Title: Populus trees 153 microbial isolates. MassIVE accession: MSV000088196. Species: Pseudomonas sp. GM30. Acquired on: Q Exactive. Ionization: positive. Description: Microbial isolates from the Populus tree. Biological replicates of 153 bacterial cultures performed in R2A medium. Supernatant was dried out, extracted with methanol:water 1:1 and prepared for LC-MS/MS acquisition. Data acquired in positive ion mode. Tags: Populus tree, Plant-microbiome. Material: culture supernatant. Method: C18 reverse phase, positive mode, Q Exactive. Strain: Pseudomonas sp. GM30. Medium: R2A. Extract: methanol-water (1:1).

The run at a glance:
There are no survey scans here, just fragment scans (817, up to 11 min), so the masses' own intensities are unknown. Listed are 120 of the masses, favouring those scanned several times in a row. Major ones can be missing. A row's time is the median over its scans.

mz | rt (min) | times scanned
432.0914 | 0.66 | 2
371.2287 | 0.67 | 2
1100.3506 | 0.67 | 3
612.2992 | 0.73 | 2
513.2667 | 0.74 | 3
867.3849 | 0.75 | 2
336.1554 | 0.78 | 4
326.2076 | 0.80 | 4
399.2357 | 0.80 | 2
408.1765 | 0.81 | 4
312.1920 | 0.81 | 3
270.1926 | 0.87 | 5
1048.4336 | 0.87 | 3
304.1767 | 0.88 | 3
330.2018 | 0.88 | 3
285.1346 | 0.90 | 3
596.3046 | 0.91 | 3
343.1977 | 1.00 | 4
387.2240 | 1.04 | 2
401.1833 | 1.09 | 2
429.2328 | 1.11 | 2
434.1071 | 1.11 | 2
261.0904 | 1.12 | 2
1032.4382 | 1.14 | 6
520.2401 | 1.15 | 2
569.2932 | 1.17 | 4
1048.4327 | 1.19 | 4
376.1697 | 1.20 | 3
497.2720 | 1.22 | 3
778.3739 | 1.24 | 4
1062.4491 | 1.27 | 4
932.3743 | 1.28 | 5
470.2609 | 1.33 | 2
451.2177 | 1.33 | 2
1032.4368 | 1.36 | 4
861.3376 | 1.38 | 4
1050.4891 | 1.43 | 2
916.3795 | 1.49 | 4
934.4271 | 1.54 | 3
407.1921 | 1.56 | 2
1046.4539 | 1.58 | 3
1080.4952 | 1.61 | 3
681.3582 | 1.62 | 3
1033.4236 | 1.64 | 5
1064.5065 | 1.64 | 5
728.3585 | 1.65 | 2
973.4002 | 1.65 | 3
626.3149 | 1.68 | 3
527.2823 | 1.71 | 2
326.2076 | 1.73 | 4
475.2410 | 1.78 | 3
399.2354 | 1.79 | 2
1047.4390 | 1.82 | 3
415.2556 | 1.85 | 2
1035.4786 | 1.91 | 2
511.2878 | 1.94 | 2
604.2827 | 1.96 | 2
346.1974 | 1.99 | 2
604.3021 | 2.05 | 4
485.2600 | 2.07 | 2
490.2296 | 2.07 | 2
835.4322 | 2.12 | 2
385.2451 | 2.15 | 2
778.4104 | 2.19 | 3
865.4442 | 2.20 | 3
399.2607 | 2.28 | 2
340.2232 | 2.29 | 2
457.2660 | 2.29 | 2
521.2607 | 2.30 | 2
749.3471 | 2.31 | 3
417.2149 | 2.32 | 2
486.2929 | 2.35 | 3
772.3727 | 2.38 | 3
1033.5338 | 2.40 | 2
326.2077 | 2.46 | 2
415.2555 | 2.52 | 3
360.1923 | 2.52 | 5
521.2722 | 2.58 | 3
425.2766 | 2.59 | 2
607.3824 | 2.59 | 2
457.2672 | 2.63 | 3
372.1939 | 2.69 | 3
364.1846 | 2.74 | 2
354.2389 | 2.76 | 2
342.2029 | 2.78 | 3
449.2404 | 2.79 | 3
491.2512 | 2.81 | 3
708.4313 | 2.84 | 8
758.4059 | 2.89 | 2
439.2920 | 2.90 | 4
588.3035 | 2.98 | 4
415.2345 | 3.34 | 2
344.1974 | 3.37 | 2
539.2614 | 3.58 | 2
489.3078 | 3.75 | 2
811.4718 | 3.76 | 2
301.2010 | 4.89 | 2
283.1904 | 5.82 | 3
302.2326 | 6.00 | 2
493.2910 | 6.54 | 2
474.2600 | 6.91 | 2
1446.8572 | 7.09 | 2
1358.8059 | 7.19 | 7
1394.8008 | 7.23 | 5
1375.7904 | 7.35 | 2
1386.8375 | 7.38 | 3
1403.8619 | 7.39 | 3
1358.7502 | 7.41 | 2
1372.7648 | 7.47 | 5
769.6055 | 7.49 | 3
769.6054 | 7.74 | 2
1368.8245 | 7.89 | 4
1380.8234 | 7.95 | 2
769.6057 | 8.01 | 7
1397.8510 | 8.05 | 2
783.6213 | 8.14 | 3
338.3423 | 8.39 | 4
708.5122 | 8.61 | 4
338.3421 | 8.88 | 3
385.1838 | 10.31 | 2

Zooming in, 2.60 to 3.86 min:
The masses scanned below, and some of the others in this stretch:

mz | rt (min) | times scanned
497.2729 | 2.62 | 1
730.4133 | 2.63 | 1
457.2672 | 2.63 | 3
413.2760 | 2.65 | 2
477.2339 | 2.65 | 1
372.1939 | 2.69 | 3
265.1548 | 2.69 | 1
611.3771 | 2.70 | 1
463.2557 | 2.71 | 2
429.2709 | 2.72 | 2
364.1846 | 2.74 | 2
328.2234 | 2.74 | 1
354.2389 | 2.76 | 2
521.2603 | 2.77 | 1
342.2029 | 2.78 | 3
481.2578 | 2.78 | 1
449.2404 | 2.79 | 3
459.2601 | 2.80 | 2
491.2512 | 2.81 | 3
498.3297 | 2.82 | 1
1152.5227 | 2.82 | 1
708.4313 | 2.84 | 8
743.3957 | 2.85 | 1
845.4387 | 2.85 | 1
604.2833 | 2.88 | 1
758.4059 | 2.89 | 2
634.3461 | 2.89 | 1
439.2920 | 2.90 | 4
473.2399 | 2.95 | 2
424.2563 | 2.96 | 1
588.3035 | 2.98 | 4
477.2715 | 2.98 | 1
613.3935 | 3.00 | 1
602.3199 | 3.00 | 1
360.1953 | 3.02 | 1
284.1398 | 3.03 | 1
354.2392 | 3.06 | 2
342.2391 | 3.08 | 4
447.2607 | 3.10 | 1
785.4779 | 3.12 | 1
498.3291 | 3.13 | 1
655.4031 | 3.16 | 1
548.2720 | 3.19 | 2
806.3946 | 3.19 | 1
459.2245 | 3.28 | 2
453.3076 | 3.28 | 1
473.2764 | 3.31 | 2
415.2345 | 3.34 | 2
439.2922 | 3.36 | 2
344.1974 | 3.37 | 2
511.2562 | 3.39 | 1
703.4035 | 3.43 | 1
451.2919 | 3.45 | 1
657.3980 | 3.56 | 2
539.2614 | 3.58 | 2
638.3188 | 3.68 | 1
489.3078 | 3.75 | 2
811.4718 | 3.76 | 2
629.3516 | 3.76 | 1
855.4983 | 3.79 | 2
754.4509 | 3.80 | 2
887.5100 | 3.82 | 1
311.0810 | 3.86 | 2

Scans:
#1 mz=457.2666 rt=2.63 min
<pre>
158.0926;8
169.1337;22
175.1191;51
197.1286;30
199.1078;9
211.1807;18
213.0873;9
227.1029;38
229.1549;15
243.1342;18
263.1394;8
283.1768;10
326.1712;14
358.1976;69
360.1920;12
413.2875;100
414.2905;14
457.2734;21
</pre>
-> Ion C21H37N4O7+, likely [M+H]+ of C21H36N4O7; structure open.
Peak assignments: 158.0926 C6H12N3O2+ | 169.1337 C9H17N2O+ | 175.1191 C6H15N4O2+ | 197.1286 C10H17N2O2+ | 199.1078 C9H15N2O3+ | 211.1807 C12H23N2O+ | 213.0873 C9H13N2O4+ | 227.1029 C10H15N2O4+ | 229.1549 C11H21N2O3+ | 243.1342 C11H19N2O4+ | 263.1394 C14H19N2O3+ | 283.1768 C13H23N4O3+ | 326.1712 C15H24N3O5+ | 358.1976 C16H28N3O6+ (loss of C5H9NO) | 360.1920 C19H26N3O4+

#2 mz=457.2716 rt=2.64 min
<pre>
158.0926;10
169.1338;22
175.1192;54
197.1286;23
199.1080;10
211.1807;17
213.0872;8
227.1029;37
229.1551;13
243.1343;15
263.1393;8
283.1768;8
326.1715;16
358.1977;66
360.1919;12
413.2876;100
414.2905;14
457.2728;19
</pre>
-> By mass alone: 169.1338 C9H17N2O+, 158.0926 C6H12N3O2+. No confident formula. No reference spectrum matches.

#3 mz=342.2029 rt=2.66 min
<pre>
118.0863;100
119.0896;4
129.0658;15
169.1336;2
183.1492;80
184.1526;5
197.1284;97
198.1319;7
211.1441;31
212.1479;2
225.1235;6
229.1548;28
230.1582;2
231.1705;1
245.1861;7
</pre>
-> Tentative composition C16H28N3O5+.
Peak assignments: 118.0863 C5H12NO2+ | 129.0658 C5H9N2O2+ | 183.1492 C10H19N2O+ | 197.1284 C10H17N2O2+ | 211.1441 C11H19N2O2+ | 225.1235 C11H17N2O3+ | 229.1548 C11H21N2O3+ | 245.1861 C12H25N2O3+ (loss of C4H3NO2)

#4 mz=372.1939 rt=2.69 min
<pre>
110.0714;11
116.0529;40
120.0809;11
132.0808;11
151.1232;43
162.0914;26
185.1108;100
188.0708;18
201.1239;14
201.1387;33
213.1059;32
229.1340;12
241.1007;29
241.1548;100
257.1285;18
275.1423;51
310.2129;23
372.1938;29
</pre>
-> By mass alone: 151.1232 C9H15N2+, 132.0808 C9H10N+, 120.0809 C8H10N+, 110.0714 C5H8N3+. No confident formula. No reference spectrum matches.

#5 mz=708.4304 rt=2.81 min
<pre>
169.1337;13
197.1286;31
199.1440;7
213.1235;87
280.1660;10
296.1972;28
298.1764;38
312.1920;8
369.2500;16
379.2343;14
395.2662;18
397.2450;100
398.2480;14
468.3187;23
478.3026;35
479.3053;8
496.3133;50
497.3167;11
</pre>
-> [M+H]+ of C34H57N7O9; probably CC(C)C(NC(=O)C(NC(=O)C1CCCN1C(=O)C(N)C(C)O)C(C)C)C(=O)NC(C(=O)N1CCCC1C(=O)N1CCCC1C(=O)O)C(C)C or a near isomer.
Peak assignments: 169.1337 C9H17N2O+ | 197.1286 C10H17N2O2+ | 199.1440 C10H19N2O2+ | 213.1235 C10H17N2O3+ | 280.1660 C14H22N3O3+ | 296.1972 C15H26N3O3+ | 298.1764 C14H24N3O4+ | 312.1920 C15H26N3O4+ | 395.2662 C20H35N4O4+ | 496.3133 C24H42N5O6+

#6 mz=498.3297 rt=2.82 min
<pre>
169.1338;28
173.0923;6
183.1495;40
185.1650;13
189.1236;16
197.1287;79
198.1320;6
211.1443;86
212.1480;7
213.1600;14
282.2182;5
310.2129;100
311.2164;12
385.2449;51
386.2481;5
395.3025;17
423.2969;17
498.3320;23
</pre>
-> Ion C24H44N5O6+, likely [M+H]+ of C24H43N5O6; structure open.
Peak assignments: 169.1338 C9H17N2O+ | 173.0923 C7H13N2O3+ | 183.1495 C10H19N2O+ | 185.1650 C10H21N2O+ | 189.1236 C8H17N2O3+ | 197.1287 C10H17N2O2+ | 211.1443 C11H19N2O2+ | 213.1600 C11H21N2O2+ | 282.2182 C15H28N3O2+ | 310.2129 C16H28N3O3+ | 385.2449 C18H33N4O5+ | 395.3025 C21H39N4O3+ | 423.2969 C22H39N4O4+ (loss of C2H5NO2) | 498.3320 precursor

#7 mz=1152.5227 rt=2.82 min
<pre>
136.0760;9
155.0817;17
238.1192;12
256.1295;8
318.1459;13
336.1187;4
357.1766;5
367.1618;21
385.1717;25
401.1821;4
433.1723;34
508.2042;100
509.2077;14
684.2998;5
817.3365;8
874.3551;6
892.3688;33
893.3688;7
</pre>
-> By mass alone: 155.0817 C7H11N2O2+, 136.0760 C8H10NO+. No confident formula. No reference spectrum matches.

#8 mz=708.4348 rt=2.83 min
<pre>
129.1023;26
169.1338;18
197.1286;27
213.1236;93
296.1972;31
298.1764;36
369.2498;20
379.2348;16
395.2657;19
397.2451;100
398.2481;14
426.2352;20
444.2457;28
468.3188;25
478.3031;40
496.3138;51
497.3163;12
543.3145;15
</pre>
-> By mass alone: 169.1338 C9H17N2O+, 129.1023 C6H13N2O+. No confident formula. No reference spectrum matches.

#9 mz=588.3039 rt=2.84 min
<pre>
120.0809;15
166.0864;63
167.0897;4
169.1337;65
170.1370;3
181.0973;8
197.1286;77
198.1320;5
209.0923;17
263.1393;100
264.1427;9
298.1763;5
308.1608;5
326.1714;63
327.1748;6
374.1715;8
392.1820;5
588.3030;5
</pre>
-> [M+H]+ of C29H41N5O8; probably CC(C)C(NC(=O)C1CCCN1)C(=O)NC(CCC(=O)O)C(=O)N1CCCC1C(=O)NC(Cc1ccccc1)C(=O)O or a near isomer.
Peak assignments: 120.0809 C8H10N+ | 166.0864 C9H12NO2+ | 169.1337 C9H17N2O+ | 181.0973 C9H13N2O2+ | 197.1286 C10H17N2O2+ | 209.0923 C10H13N2O3+ | 263.1393 C14H19N2O3+ | 298.1763 C14H24N3O4+ | 308.1608 C15H22N3O4+ | 326.1714 C15H24N3O5+ | 374.1715 C19H24N3O5+ | 392.1820 C19H26N3O6+ | 588.3030 precursor

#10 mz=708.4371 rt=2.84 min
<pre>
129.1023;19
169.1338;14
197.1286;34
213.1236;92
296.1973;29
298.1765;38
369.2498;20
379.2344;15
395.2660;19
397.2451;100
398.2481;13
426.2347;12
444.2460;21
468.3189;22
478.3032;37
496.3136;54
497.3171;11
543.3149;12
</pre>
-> By mass alone: 169.1338 C9H17N2O+, 129.1023 C6H13N2O+. No confident formula. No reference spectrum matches.

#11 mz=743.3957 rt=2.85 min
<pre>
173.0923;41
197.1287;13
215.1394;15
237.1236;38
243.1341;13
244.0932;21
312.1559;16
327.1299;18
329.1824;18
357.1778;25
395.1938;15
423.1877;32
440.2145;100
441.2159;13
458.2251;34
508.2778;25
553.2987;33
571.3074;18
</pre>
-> By mass alone: 173.0923 C7H13N2O3+. No confident formula. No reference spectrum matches.

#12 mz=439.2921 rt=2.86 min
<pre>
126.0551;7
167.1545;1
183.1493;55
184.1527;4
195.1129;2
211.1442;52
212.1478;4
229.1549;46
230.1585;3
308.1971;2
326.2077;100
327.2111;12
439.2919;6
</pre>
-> Ion C22H39N4O5+, likely [M+H]+ of C22H38N4O5; structure open.
Peak assignments: 126.0551 C6H8NO2+ | 183.1493 C10H19N2O+ | 211.1442 C11H19N2O2+ | 229.1549 C11H21N2O3+ | 326.2077 C16H28N3O4+ | 439.2919 precursor
Structure candidates for C22H38N4O5 [M+H]+, most likely first: CC(C)CC(N)C(=O)N1CCCC1C(=O)N1CCCC1C(=O)NC(CC(C)C)C(=O)O 9% | CCC(C)C(N)C(=O)N1CCCC1C(=O)N1CCCC1C(=O)NC(CC(C)C)C(=O)O (in silico) 7% | CCC(C)C(NC(=O)C1CCCN1C(=O)C1CCCN1C(=O)C(N)CC(C)C)C(=O)O (in silico) 4% | CCC(C)C(N)C(=O)N1CCCC1C(=O)N1CCCC1C(=O)NC(C(=O)O)C(C)CC (in silico) 4% | other 76%

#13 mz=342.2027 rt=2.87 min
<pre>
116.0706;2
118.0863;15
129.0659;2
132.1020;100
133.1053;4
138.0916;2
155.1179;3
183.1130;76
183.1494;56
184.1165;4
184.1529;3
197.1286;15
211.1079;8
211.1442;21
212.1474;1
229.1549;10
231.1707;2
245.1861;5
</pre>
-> Ion C16H28N3O5+, likely [M+H]+ of C16H27N3O5; structure open.
Peak assignments: 118.0863 C5H12NO2+ | 132.1020 C6H14NO2+ | 183.1130 C9H15N2O2+ | 183.1494 C10H19N2O+ | 197.1286 C10H17N2O2+ | 211.1079 C10H15N2O3+ | 211.1442 C11H19N2O2+ | 229.1549 C11H21N2O3+ | 245.1861 C12H25N2O3+ (loss of C4H3NO2)

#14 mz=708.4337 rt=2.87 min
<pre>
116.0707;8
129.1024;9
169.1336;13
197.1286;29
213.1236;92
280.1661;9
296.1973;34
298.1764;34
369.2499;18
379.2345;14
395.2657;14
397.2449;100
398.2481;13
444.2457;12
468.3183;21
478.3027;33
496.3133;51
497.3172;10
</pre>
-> By mass alone: 169.1336 C9H17N2O+, 129.1024 C6H13N2O+, 116.0707 C5H10NO2+. No confident formula. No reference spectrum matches.

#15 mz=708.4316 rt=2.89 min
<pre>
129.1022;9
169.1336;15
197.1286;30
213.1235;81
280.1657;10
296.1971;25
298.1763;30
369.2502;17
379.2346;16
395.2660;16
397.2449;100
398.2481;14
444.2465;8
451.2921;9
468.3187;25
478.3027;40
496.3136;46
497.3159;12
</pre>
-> [M+H]+ of C34H57N7O9; probably CC(C)C(NC(=O)C(NC(=O)C1CCCN1C(=O)C(N)C(C)O)C(C)C)C(=O)NC(C(=O)N1CCCC1C(=O)N1CCCC1C(=O)O)C(C)C or a near isomer.
Peak assignments: 129.1022 C6H13N2O+ | 169.1336 C9H17N2O+ | 197.1286 C10H17N2O2+ | 213.1235 C10H17N2O3+ | 280.1657 C14H22N3O3+ | 296.1971 C15H26N3O3+ | 298.1763 C14H24N3O4+ | 369.2502 C18H33N4O4+ | 379.2346 C19H31N4O4+ | 395.2660 C20H35N4O4+ | 444.2465 C19H34N5O7+ | 496.3136 C24H42N5O6+

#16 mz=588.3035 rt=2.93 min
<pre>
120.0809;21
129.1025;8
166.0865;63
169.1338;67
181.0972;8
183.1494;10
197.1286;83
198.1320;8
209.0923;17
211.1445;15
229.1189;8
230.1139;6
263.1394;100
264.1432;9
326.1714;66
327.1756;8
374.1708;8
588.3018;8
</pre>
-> [M+H]+ of C29H41N5O8; probably CC(C)C(NC(=O)C1CCCN1)C(=O)NC(CCC(=O)O)C(=O)N1CCCC1C(=O)NC(Cc1ccccc1)C(=O)O or a near isomer.
Peak assignments: 120.0809 C8H10N+ | 129.1025 C6H13N2O+ | 166.0865 C9H12NO2+ | 169.1338 C9H17N2O+ | 181.0972 C9H13N2O2+ | 183.1494 C10H19N2O+ | 197.1286 C10H17N2O2+ | 209.0923 C10H13N2O3+ | 211.1445 C11H19N2O2+ | 229.1189 C10H17N2O4+ | 230.1139 C9H16N3O4+ | 263.1394 C14H19N2O3+ | 326.1714 C15H24N3O5+ | 374.1708 C19H24N3O5+ | 588.3018 precursor

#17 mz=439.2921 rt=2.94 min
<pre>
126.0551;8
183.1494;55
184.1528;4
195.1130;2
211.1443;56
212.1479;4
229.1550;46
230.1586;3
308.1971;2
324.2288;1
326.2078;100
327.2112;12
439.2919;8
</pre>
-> Ion C22H39N4O5+, likely [M+H]+ of C22H38N4O5; structure open.
Peak assignments: 126.0551 C6H8NO2+ | 183.1494 C10H19N2O+ | 211.1443 C11H19N2O2+ | 229.1550 C11H21N2O3+ | 326.2078 C16H28N3O4+ | 439.2919 precursor
Structure candidates for C22H38N4O5 [M+H]+, most likely first: CC(C)CC(N)C(=O)N1CCCC1C(=O)N1CCCC1C(=O)NC(CC(C)C)C(=O)O 9% | CCC(C)C(N)C(=O)N1CCCC1C(=O)N1CCCC1C(=O)NC(CC(C)C)C(=O)O (in silico) 7% | CCC(C)C(NC(=O)C1CCCN1C(=O)C1CCCN1C(=O)C(N)CC(C)C)C(=O)O (in silico) 4% | CCC(C)C(N)C(=O)N1CCCC1C(=O)N1CCCC1C(=O)NC(C(=O)O)C(C)CC (in silico) 4% | other 76%

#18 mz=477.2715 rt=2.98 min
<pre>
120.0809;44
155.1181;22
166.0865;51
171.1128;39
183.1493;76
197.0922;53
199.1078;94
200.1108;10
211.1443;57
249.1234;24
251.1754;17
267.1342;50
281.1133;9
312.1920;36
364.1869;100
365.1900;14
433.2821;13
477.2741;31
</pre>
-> Ion C24H37N4O6+, likely [M+H]+ of C24H36N4O6; structure open.
Peak assignments: 120.0809 C8H10N+ | 155.1181 C8H15N2O+ | 166.0865 C9H12NO2+ | 171.1128 C8H15N2O2+ | 183.1493 C10H19N2O+ | 197.0922 C9H13N2O3+ | 199.1078 C9H15N2O3+ | 211.1443 C11H19N2O2+ | 249.1234 C13H17N2O3+ | 251.1754 C14H23N2O2+ | 267.1342 C13H19N2O4+ | 281.1133 C13H17N2O5+ | 312.1920 C15H26N3O4+ | 364.1869 C18H26N3O5+ | 433.2821 C23H37N4O4+ (loss of CO2) | 477.2741 precursor

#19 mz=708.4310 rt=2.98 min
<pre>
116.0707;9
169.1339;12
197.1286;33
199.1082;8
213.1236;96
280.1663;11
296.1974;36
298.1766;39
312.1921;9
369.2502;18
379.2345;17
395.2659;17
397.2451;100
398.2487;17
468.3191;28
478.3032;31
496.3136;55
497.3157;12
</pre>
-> [M+H]+ of C34H57N7O9; probably CC(C)C(NC(=O)C(NC(=O)C1CCCN1C(=O)C(N)C(C)O)C(C)C)C(=O)NC(C(=O)N1CCCC1C(=O)N1CCCC1C(=O)O)C(C)C or a near isomer.
Peak assignments: 116.0707 C5H10NO2+ | 169.1339 C9H17N2O+ | 197.1286 C10H17N2O2+ | 199.1082 C9H15N2O3+ | 213.1236 C10H17N2O3+ | 280.1663 C14H22N3O3+ | 296.1974 C15H26N3O3+ | 312.1921 C15H26N3O4+ | 369.2502 C18H33N4O4+ | 395.2659 C20H35N4O4+ | 468.3191 C23H42N5O5+ | 496.3136 C24H42N5O6+

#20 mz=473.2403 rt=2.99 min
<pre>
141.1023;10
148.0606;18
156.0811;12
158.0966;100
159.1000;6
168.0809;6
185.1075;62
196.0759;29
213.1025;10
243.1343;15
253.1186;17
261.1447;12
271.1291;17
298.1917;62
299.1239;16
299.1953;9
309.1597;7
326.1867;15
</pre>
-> Ion C24H33N4O6+, likely [M+H]+ of C24H32N4O6; structure open.
Peak assignments: 141.1023 C7H13N2O+ | 148.0606 C5H10NO4+ | 156.0811 C11H10N+ | 158.0966 C11H12N+ | 168.0809 C12H10N+ | 185.1075 C12H13N2+ | 196.0759 C13H10NO+ | 213.1025 C13H13N2O+ | 243.1343 C11H19N2O4+ | 253.1186 C12H17N2O4+ | 261.1447 C11H21N2O5+ | 271.1291 C12H19N2O5+ | 298.1917 C18H24N3O+ | 299.1239 C13H19N2O6+ | 309.1597 C19H21N2O2+ | 326.1867 C19H24N3O2+

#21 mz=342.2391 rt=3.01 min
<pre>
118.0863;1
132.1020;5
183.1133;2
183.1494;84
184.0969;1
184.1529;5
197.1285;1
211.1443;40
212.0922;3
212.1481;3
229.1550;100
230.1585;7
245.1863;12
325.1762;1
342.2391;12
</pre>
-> diprotin A, CCC(C)C(N)C(=O)N1CCCC1C(=O)NC(C(=O)O)C(C)CC or a close isomer (C17H31N3O4, [M+H]+).
Peak assignments: 132.1020 C6H14NO2+ | 183.1494 C10H19N2O+ | 211.1443 C11H19N2O2+ | 229.1550 C11H21N2O3+ | 245.1863 C12H25N2O3+ (loss of C5H7NO) | 342.2391 precursor
Structure candidates for C17H31N3O4 [M+H]+, most likely first: diprotin A, CCC(C)C(N)C(=O)N1CCCC1C(=O)NC(C(=O)O)C(C)CC 19% | Leu-Pro-Ile, CCC(C)C(NC(=O)C1CCCN1C(=O)C(N)CC(C)C)C(=O)O 7% | Ile-Pro-Leu, CCC(C)C(N)C(=O)N1CCCC1C(=O)NC(CC(C)C)C(=O)O 6% | Leu-Pro-Leu, CC(C)CC(N)C(=O)N1CCCC1C(=O)NC(CC(C)C)C(=O)O 5% | other 63%

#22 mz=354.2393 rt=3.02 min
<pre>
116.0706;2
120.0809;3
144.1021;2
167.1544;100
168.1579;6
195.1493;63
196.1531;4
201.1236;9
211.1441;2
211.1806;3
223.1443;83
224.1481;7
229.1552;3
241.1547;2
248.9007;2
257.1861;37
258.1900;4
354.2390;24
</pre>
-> Ion C18H32N3O4+, likely [M+H]+ of C18H31N3O4; structure open.
Peak assignments: 167.1544 C10H19N2+ | 195.1493 C11H19N2O+ | 201.1236 C9H17N2O3+ | 223.1443 C12H19N2O2+ | 257.1861 C13H25N2O3+ (loss of C5H7NO) | 354.2390 precursor

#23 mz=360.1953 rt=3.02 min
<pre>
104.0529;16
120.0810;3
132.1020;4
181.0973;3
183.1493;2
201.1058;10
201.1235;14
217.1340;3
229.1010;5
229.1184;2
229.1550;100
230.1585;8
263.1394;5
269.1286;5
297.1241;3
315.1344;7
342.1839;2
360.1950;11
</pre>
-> [M+H]+ of C16H29N3O4S; a weak lead is Met-Pro-Ile, CCC(C)C(NC(=O)C1CCCN1C(=O)C(N)CCSC)C(=O)O or something close to it.
Peak assignments: 104.0529 C4H10NS+ | 132.1020 C6H14NO2+ | 201.1058 C9H17N2OS+ | 201.1235 C9H17N2O3+ | 229.1010 C10H17N2O2S+ | 229.1550 C11H21N2O3+ | 263.1394 C14H19N2O3+ | 360.1950 precursor

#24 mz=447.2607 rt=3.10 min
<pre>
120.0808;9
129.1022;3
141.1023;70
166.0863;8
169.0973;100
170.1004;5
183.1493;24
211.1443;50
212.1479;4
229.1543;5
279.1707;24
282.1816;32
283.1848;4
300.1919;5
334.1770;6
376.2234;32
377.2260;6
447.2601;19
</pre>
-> Ion C23H35N4O5+, likely [M+H]+ of C23H34N4O5; structure open. Class: Polypeptides.
Peak assignments: 120.0808 C8H10N+ | 141.1023 C7H13N2O+ | 166.0863 C9H12NO2+ | 169.0973 C8H13N2O2+ | 183.1493 C10H19N2O+ | 211.1443 C11H19N2O2+ | 229.1543 C11H21N2O3+ | 279.1707 C15H23N2O3+ | 282.1816 C14H24N3O3+ | 300.1919 C14H26N3O4+ | 334.1770 C17H24N3O4+ | 376.2234 C20H30N3O4+ (loss of C3H5NO) | 447.2601 precursor
Structure candidates for C23H34N4O5 [M+H]+, most likely first: CC(C)CC(NC(=O)C1CCCN1C(=O)C(C)N)C(=O)NC(Cc1ccccc1)C(=O)O (in silico) 7% | CCC(C)C(NC(=O)C1CCCN1C(=O)C(C)N)C(=O)NC(Cc1ccccc1)C(=O)O (in silico) 3% | other 90%

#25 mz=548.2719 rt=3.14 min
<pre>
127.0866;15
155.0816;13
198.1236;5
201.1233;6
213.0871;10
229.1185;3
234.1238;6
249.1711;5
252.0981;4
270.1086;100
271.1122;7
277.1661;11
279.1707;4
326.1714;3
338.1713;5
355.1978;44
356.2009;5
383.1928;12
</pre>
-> Ion C26H38N5O8+, likely [M+H]+ of C26H37N5O8; structure open. Class: Polypeptides.
Peak assignments: 127.0866 C6H11N2O+ | 155.0816 C7H11N2O2+ | 198.1236 C9H16N3O2+ | 201.1233 C9H17N2O3+ | 213.0871 C9H13N2O4+ | 234.1238 C12H16N3O2+ | 249.1711 C13H21N4O+ | 270.1086 C11H16N3O5+ | 277.1661 C14H21N4O2+ | 338.1713 C16H24N3O5+ | 355.1978 C16H27N4O5+ | 383.1928 C17H27N4O6+

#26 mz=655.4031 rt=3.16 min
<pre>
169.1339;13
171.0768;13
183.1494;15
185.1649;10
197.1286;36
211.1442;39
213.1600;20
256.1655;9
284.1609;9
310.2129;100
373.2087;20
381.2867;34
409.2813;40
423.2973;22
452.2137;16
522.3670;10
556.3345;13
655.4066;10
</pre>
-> Ion C31H55N6O9+, likely [M+H]+ of C31H54N6O9; structure open.
Peak assignments: 169.1339 C9H17N2O+ | 171.0768 C7H11N2O3+ | 183.1494 C10H19N2O+ | 185.1649 C10H21N2O+ | 197.1286 C10H17N2O2+ | 211.1442 C11H19N2O2+ | 213.1600 C11H21N2O2+ | 256.1655 C12H22N3O3+ | 284.1609 C13H22N3O4+ | 310.2129 C16H28N3O3+ | 373.2087 C16H29N4O6+ | 381.2867 C20H37N4O3+ | 452.2137 C20H30N5O7+ | 556.3345 C26H46N5O8+ (loss of C5H9NO) | 655.4066 precursor

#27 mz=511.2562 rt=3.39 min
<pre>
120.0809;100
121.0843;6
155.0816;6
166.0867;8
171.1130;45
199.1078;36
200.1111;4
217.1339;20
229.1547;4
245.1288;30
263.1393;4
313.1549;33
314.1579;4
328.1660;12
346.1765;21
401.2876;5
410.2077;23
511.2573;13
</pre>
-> Ion C27H35N4O6+, likely [M+H]+ of C27H34N4O6; structure open.
Peak assignments: 120.0809 C8H10N+ | 155.0816 C7H11N2O2+ | 166.0867 C9H12NO2+ | 171.1130 C8H15N2O2+ | 199.1078 C9H15N2O3+ | 217.1339 C13H17N2O+ | 229.1547 C11H21N2O3+ | 245.1288 C14H17N2O2+ | 263.1393 C14H19N2O3+ | 313.1549 C18H21N2O3+ | 328.1660 C18H22N3O3+ | 346.1765 C18H24N3O4+ | 410.2077 C23H28N3O4+ | 511.2573 precursor
Structure candidates for C27H34N4O6 [M+H]+, most likely first: CC(O)C(N)C(=O)N1CCCC1C(=O)NC(Cc1ccccc1)C(=O)NC(Cc1ccccc1)C(=O)O (in silico) 19% | other 81%

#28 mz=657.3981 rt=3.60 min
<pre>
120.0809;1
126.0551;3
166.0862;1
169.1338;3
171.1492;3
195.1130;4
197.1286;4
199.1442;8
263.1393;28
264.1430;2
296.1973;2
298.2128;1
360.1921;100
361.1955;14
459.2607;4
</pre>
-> [M+H]+ of C34H52N6O7; probably CC(C)C(N)C(=O)NC(C(=O)NC(C(=O)N1CCCC1C(=O)N1CCCC1C(=O)NC(Cc1ccccc1)C(=O)O)C(C)C)C(C)C or a near isomer.
Peak assignments: 197.1286 C10H17N2O2+ | 199.1442 C10H19N2O2+ | 263.1393 C14H19N2O3+ | 360.1921 C19H26N3O4+

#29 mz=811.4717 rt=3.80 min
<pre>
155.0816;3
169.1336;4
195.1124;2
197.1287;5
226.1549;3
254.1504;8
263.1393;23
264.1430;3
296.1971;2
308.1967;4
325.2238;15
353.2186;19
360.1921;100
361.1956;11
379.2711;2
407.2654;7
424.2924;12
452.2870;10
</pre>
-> Tentative composition C41H63N8O9+.
Peak assignments: 169.1336 C9H17N2O+ | 197.1287 C10H17N2O2+ | 254.1504 C12H20N3O3+ | 263.1393 C14H19N2O3+ | 325.2238 C16H29N4O3+

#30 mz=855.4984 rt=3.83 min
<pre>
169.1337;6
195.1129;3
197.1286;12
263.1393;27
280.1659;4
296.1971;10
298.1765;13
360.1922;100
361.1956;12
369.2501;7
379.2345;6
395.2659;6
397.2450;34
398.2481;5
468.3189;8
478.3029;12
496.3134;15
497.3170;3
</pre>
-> [M+H]+ of C43H66N8O10; a weak lead is CC(C)C(NC(=O)C(NC(=O)C1CCCN1C(=O)C(N)C(C)O)C(C)C)C(=O)NC(C(=O)N1CCCC1C(=O)N1CCCC1C(=O)NC(Cc1ccccc1)C(=O)O)C(C)C or something close to it.
Peak assignments: 169.1337 C9H17N2O+ | 197.1286 C10H17N2O2+ | 263.1393 C14H19N2O3+ | 280.1659 C14H22N3O3+ | 296.1971 C15H26N3O3+ | 298.1765 C14H24N3O4+

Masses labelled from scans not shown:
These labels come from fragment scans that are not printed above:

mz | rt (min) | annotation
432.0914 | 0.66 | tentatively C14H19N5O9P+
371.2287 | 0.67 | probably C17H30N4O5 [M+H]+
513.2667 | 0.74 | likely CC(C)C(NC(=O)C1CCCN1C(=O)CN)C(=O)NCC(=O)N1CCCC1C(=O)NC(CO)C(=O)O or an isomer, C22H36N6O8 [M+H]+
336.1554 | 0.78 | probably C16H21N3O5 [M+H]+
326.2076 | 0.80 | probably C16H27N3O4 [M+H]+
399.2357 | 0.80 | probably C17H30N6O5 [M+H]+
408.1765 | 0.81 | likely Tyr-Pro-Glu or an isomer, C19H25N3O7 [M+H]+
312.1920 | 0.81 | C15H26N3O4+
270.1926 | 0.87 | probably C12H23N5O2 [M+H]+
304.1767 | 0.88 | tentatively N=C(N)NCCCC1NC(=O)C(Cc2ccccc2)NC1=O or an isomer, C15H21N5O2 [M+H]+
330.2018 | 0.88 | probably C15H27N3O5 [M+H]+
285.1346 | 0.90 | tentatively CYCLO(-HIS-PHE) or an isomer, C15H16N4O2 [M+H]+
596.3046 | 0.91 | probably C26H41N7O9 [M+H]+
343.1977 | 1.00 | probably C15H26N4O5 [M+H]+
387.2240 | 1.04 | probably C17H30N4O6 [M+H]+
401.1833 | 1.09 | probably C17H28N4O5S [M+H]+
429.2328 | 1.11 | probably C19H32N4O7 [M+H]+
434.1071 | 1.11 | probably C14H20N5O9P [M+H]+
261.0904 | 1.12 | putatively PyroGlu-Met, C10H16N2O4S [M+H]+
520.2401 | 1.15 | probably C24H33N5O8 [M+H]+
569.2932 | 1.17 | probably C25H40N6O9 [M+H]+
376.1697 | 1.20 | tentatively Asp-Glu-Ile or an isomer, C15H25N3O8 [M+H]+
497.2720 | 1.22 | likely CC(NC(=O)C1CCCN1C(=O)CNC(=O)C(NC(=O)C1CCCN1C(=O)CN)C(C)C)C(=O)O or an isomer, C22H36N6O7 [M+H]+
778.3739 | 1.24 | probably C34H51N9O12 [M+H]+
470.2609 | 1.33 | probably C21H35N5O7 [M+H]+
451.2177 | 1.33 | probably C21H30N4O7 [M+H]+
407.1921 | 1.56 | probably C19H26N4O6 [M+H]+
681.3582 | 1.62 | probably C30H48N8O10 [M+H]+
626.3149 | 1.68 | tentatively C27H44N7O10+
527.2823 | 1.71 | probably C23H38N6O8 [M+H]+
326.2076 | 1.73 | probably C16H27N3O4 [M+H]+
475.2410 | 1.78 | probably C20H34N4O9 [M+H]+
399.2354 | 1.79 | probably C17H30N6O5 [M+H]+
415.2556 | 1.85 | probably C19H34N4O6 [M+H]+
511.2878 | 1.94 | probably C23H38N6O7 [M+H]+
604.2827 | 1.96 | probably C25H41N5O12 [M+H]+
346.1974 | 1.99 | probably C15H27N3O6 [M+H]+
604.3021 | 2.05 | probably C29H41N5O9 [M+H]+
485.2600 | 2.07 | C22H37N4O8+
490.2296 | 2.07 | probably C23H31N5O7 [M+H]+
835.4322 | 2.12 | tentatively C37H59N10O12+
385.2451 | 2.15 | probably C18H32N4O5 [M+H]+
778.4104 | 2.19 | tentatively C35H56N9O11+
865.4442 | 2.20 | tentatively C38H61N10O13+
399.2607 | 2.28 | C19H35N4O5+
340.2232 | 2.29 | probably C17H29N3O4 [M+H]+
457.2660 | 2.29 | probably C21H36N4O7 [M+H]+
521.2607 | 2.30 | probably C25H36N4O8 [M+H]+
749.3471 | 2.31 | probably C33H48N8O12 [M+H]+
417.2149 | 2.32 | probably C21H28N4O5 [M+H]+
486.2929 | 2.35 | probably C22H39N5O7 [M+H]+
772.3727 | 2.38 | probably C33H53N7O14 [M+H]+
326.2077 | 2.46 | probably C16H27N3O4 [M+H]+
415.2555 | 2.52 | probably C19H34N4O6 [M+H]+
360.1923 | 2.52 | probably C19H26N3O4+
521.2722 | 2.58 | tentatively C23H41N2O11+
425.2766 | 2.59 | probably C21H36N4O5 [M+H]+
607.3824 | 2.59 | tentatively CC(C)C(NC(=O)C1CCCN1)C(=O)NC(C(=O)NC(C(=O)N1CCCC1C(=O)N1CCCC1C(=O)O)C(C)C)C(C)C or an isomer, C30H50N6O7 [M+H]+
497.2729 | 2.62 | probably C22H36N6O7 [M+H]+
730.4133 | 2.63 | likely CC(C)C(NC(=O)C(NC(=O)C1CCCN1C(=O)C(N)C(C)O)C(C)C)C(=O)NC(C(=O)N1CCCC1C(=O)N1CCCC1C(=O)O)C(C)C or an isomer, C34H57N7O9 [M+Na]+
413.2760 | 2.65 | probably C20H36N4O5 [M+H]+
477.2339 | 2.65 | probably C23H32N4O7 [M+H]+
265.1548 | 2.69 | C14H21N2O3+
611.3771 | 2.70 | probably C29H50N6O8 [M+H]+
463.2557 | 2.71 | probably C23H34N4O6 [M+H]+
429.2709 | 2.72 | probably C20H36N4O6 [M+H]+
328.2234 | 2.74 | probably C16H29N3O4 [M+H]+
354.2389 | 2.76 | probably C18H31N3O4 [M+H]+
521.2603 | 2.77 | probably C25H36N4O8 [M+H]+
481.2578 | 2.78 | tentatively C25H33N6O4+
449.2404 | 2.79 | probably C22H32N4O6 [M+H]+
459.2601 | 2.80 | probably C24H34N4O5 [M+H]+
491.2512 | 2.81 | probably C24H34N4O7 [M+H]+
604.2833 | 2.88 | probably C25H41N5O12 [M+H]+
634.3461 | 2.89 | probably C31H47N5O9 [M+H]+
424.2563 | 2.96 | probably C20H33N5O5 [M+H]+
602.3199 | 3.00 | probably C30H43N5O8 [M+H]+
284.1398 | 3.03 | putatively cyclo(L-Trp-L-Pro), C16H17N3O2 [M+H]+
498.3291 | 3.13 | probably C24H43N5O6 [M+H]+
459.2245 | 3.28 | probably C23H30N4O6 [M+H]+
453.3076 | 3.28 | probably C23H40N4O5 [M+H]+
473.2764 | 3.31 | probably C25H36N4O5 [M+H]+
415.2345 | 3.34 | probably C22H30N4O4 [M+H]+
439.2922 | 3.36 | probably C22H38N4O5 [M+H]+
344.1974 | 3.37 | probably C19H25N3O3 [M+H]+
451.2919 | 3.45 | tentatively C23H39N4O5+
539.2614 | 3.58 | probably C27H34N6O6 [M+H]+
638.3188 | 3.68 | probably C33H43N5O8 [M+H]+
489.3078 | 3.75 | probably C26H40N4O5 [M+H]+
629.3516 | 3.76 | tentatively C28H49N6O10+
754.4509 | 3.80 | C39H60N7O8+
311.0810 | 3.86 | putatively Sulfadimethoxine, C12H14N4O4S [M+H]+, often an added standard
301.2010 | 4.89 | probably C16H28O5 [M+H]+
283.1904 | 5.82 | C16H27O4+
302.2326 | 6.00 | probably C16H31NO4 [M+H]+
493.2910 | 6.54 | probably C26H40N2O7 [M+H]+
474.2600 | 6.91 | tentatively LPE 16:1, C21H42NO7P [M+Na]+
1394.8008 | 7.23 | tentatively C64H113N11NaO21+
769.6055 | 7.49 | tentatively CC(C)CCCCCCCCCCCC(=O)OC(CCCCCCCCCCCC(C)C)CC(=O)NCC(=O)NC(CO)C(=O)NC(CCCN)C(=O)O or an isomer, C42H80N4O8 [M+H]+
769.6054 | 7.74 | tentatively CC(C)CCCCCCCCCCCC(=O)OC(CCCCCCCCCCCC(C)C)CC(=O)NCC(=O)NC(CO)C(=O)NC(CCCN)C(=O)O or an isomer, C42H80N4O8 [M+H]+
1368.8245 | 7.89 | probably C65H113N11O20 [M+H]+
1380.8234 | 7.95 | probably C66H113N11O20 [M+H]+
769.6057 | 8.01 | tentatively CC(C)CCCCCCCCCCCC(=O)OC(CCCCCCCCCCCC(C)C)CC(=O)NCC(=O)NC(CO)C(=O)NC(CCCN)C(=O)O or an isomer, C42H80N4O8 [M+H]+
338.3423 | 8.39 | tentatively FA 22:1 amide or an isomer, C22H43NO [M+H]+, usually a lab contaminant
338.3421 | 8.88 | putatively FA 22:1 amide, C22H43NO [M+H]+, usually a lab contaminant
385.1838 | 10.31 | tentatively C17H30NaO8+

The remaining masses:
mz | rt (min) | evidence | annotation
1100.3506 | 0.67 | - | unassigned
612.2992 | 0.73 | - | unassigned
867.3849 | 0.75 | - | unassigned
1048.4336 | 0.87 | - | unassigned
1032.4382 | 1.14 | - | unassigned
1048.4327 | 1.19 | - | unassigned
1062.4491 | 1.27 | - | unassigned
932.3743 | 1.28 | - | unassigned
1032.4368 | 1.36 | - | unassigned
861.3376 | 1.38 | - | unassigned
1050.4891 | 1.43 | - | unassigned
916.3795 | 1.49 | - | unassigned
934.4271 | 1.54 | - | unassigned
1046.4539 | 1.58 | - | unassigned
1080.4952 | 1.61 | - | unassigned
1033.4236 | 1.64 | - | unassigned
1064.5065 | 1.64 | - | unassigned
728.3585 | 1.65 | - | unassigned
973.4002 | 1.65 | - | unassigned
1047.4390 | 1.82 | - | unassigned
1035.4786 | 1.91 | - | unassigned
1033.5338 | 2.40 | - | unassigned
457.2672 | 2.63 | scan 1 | probably C21H36N4O7 [M+H]+
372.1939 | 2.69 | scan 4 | unassigned
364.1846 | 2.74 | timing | probably [M+Na]+ of the molecule that gives 342.2029 (C16H27N3O5)
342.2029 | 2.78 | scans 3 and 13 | probably C16H27N3O5 [M+H]+
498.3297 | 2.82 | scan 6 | probably C24H43N5O6 [M+H]+
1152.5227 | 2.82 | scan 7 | unassigned
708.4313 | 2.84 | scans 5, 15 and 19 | likely CC(C)C(NC(=O)C(NC(=O)C1CCCN1C(=O)C(N)C(C)O)C(C)C)C(=O)NC(C(=O)N1CCCC1C(=O)N1CCCC1C(=O)O)C(C)C or an isomer, C34H57N7O9 [M+H]+
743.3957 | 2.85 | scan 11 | unassigned
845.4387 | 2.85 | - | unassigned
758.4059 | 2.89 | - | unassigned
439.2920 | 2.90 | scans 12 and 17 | probably C22H38N4O5 [M+H]+
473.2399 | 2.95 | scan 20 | probably C24H32N4O6 [M+H]+
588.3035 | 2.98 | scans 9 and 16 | likely CC(C)C(NC(=O)C1CCCN1)C(=O)NC(CCC(=O)O)C(=O)N1CCCC1C(=O)NC(Cc1ccccc1)C(=O)O or an isomer, C29H41N5O8 [M+H]+
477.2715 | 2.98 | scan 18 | probably C24H36N4O6 [M+H]+
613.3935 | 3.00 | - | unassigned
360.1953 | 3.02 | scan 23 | tentatively Met-Pro-Ile or an isomer, C16H29N3O4S [M+H]+
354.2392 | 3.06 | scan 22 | probably C18H31N3O4 [M+H]+
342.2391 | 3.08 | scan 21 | diprotin A or an isomer, C17H31N3O4 [M+H]+
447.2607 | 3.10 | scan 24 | probably C23H34N4O5 [M+H]+
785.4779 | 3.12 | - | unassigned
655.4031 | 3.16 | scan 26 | probably C31H54N6O9 [M+H]+
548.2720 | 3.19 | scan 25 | probably C26H37N5O8 [M+H]+
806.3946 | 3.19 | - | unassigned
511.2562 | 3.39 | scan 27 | probably C27H34N4O6 [M+H]+
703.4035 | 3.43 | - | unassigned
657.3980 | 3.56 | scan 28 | likely CC(C)C(N)C(=O)NC(C(=O)NC(C(=O)N1CCCC1C(=O)N1CCCC1C(=O)NC(Cc1ccccc1)C(=O)O)C(C)C)C(C)C or an isomer, C34H52N6O7 [M+H]+
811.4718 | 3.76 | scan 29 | tentatively C41H63N8O9+
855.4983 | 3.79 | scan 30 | tentatively CC(C)C(NC(=O)C(NC(=O)C1CCCN1C(=O)C(N)C(C)O)C(C)C)C(=O)NC(C(=O)N1CCCC1C(=O)N1CCCC1C(=O)NC(Cc1ccccc1)C(=O)O)C(C)C or an isomer, C43H66N8O10 [M+H]+
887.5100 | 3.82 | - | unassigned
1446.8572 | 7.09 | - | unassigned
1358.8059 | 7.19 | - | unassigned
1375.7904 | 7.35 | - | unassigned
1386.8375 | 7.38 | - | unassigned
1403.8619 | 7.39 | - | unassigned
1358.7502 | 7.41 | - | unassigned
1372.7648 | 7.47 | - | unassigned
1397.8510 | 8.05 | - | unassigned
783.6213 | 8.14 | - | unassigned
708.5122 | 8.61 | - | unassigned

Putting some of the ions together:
- At 2.78 min, 2 masses probably come from one molecule, C16H27N3O5: 342.2029 [M+H]+ and 364.1846 [M+Na]+.